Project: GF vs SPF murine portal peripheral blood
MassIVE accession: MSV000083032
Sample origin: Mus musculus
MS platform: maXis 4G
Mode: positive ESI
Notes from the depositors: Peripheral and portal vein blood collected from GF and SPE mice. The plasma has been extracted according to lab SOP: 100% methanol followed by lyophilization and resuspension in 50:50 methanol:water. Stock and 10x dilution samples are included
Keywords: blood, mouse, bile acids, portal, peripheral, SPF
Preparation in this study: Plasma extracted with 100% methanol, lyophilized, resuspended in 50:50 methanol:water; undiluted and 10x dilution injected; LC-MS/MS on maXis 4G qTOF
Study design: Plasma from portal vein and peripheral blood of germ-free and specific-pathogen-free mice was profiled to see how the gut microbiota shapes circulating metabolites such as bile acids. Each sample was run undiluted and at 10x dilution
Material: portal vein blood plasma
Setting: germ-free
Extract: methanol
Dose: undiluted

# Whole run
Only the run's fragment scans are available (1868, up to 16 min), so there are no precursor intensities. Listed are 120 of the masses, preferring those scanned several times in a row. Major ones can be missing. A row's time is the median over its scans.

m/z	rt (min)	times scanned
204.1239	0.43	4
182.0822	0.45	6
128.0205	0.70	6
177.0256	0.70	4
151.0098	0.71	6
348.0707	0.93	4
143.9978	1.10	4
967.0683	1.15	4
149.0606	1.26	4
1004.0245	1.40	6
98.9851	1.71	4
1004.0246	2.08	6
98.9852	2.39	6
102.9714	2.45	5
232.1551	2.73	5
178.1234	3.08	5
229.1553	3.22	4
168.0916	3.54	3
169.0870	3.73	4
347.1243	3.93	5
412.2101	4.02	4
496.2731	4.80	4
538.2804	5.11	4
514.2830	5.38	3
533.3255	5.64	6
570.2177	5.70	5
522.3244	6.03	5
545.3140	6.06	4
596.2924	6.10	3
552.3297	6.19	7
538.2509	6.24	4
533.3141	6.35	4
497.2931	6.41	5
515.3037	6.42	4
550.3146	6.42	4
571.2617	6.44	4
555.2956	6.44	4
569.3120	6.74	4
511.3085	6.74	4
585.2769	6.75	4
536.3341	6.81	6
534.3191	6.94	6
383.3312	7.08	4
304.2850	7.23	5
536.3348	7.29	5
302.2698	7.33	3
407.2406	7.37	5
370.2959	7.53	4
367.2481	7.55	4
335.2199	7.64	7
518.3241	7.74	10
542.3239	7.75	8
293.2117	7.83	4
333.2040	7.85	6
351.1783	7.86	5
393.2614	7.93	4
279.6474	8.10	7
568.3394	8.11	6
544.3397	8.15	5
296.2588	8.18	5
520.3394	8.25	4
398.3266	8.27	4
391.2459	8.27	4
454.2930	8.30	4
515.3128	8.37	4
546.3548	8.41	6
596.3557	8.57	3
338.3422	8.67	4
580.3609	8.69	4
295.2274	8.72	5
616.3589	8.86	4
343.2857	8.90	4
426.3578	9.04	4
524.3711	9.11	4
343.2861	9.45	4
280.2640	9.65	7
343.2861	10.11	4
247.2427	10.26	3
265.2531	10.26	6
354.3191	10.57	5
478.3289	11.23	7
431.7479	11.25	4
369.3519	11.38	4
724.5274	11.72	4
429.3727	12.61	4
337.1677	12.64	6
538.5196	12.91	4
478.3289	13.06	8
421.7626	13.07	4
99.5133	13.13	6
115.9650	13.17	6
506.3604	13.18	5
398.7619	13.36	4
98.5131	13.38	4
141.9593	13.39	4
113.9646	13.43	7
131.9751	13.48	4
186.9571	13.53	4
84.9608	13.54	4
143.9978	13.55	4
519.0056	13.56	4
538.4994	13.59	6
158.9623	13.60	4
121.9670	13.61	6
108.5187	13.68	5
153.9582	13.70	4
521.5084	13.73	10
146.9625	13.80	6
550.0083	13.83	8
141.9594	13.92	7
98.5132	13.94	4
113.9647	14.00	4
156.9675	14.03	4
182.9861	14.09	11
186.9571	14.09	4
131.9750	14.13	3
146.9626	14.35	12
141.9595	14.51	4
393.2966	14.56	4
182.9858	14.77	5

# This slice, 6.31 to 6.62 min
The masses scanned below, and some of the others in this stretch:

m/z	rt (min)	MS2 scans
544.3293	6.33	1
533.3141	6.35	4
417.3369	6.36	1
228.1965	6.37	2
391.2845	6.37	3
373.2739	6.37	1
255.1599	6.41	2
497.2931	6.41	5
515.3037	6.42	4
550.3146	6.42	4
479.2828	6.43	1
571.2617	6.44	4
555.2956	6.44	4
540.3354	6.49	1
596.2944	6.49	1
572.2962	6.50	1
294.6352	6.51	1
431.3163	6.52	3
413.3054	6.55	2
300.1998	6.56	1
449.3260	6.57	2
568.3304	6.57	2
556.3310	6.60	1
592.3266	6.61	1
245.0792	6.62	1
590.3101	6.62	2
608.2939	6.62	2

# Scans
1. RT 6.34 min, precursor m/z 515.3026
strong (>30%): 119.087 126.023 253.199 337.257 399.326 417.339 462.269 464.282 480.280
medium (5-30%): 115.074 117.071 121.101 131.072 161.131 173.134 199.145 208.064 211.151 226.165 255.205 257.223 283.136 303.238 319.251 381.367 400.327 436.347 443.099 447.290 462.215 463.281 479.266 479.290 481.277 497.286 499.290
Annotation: The ion is C27H47O7S+. A better scan would help confirm this.

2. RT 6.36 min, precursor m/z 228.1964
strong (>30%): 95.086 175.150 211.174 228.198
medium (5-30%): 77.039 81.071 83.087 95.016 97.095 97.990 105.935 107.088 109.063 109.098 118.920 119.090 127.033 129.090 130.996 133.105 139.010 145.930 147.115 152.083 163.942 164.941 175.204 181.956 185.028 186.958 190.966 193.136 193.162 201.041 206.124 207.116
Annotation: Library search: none. Formula: undetermined. Low-mass fragments fit 95.086 C7H11+.

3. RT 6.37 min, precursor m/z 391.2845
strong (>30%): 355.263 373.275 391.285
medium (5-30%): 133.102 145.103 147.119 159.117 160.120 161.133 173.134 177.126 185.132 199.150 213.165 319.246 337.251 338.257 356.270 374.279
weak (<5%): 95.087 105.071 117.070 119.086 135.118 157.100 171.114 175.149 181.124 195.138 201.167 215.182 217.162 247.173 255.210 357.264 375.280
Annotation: The ion is C24H39O4+. A better scan would help confirm this.

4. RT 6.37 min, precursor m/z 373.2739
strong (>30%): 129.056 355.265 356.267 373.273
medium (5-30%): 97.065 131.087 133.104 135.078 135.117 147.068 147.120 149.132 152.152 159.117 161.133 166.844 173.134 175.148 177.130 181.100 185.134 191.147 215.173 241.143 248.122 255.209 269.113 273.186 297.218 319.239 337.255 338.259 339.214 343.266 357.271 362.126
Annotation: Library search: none. Formula: undetermined. Neutral losses: H2O to 355.265, CH2O to 343.266, 2 H2O to 337.255. Low-mass fragments fit 161.133 C12H17+, 135.117 C10H15+, 97.065 C6H9O+.

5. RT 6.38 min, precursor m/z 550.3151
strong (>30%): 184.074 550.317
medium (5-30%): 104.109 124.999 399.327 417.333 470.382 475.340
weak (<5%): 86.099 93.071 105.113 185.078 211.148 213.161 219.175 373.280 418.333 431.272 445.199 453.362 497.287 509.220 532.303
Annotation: The ion is C26H49NO9P+. A better scan would help confirm this.

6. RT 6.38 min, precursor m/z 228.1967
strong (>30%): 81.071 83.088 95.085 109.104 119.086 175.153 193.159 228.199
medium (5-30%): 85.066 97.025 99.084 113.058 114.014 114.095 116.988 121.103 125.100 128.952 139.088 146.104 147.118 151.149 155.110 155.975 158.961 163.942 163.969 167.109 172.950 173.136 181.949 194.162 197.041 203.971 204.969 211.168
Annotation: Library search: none. Formula: undetermined. Low-mass fragments fit 151.149 C11H19+.

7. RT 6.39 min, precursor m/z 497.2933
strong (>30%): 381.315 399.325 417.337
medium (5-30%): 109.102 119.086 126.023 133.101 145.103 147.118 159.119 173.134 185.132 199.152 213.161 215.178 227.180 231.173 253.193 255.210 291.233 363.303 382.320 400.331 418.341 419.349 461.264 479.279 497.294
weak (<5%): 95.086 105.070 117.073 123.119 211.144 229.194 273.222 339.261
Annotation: The ion is C27H45O6S+. Possibly formed in the source.

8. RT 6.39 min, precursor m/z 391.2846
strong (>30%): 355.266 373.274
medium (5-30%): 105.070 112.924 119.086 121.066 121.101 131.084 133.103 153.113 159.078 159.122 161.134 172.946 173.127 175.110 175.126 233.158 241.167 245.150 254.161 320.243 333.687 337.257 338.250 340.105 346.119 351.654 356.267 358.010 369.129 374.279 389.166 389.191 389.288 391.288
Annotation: Likely formula C24H38O4 ([M+H]+, ion C24H39O4+).

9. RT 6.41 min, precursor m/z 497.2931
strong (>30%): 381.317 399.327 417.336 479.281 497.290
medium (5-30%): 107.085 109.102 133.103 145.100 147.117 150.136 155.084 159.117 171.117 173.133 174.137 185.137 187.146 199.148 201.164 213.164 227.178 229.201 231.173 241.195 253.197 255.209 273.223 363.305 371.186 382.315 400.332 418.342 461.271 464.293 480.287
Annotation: The ion is C27H45O6S+. Possibly formed in the source.

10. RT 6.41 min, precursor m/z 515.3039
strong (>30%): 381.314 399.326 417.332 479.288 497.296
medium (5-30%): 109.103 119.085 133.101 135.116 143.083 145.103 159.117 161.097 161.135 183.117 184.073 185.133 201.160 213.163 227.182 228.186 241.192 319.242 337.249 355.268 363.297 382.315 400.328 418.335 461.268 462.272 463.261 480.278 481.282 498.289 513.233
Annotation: The ion is C27H47O7S+.

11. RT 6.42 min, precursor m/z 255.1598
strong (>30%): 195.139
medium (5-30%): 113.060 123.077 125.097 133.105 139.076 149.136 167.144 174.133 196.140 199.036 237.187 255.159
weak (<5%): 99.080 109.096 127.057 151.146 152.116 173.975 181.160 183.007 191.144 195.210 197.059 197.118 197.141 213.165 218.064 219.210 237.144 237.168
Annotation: Likely formula C14H22O4 ([M+H]+, ion C14H23O4+). A better scan would help confirm this.

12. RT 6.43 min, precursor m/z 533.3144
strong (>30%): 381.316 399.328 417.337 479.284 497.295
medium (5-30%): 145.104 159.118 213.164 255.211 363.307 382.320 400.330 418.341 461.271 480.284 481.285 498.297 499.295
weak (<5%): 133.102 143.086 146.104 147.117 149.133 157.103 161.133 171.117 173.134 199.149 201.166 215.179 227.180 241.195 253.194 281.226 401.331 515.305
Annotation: [M+H]+ of C27H48O8S; a weak lead is 5b-Cyprinol sulfate, CC(CCCC(CO)COS(=O)(=O)O)C1CCC2C3C(O)CC4CC(O)CCC4(C)C3CC(O)C12C or something close to it.

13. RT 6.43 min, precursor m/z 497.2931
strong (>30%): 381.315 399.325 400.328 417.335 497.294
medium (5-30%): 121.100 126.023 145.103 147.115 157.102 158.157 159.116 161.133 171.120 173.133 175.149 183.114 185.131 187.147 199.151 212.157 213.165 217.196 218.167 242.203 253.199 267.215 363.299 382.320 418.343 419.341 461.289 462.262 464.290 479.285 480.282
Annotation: Elutes with scan 12, and the two masses fit one molecule, C27H48O8S, as [M+H]+ there and [M+H-2H2O]+ here. So this ion is probably C27H45O6S+.

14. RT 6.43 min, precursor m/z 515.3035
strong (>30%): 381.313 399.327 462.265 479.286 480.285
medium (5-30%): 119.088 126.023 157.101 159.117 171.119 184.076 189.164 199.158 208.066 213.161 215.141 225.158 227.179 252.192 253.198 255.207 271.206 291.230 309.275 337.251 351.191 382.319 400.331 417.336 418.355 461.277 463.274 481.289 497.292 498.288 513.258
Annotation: Comes out with scan 12, and the two masses fit one molecule, C27H48O8S, as [M+H]+ there and [M+H-H2O]+ here. That would make the ion C27H47O7S+.

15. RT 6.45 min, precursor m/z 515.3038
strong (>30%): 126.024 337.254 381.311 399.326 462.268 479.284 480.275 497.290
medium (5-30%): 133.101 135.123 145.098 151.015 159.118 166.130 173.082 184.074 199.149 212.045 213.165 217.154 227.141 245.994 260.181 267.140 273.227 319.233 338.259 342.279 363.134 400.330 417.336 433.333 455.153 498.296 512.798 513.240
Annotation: Appears at about the same time as scan 12, and together they fit one molecule, C27H48O8S, as [M+H]+ there and [M+H-H2O]+ here. That would make the ion C27H47O7S+.

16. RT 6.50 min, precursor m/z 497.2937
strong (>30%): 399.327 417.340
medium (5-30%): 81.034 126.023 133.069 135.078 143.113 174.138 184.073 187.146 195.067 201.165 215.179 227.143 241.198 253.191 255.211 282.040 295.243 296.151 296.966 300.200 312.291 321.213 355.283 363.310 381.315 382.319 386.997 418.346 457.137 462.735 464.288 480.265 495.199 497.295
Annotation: Appears at about the same time as scan 12, and together they fit one molecule, C27H48O8S, as [M+H]+ there and [M+H-2H2O]+ here. So this ion is probably C27H45O6S+.

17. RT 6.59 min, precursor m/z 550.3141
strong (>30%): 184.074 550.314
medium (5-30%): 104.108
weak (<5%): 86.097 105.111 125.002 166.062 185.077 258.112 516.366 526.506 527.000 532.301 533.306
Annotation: Likely formula C26H48NO9P ([M+H]+, ion C26H49NO9P+).

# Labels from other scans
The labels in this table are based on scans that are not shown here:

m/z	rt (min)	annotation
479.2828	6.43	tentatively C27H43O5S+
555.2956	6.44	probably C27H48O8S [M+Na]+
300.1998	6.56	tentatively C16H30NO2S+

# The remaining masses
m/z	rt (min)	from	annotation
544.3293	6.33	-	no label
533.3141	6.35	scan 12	tentatively 5b-Cyprinol sulfate or an isomer, C27H48O8S [M+H]+
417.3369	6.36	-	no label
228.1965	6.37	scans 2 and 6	no label
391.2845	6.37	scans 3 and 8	probably C24H38O4 [M+H]+
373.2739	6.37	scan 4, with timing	probably [M+H-H2O]+ of the molecule that gives 391.2845 (C24H38O4)
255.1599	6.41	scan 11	probably C14H22O4 [M+H]+
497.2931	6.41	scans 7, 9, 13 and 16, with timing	probably [M+H-2H2O]+ of the molecule that gives 533.3141 (tentatively 5b-Cyprinol sulfate or an isomer)
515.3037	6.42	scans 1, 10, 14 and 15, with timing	probably [M+H-H2O]+ of the molecule that gives 533.3141 (tentatively 5b-Cyprinol sulfate or an isomer)
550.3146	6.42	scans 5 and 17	probably C26H48NO9P [M+H]+
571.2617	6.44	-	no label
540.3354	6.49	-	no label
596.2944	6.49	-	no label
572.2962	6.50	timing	probably [M+Na]+ of the molecule that gives 550.3146 (C26H48NO9P)
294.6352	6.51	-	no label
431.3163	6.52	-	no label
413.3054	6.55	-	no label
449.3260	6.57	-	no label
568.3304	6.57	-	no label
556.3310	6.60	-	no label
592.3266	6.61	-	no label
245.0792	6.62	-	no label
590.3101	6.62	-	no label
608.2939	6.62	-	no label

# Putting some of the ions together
- At 6.35 min, 3 masses probably come from one molecule, tentatively 5b-Cyprinol sulfate or an isomer (C27H48O8S): 533.3141 [M+H]+, 515.3037 [M+H-H2O]+ and 497.2931 [M+H-2H2O]+.
- At 6.37 min, 2 masses probably come from one molecule, C24H38O4: 391.2845 [M+H]+ and 373.2739 [M+H-H2O]+.
- At 6.42 min, 2 masses probably come from one molecule, C26H48NO9P: 550.3146 [M+H]+ and 572.2962 [M+Na]+.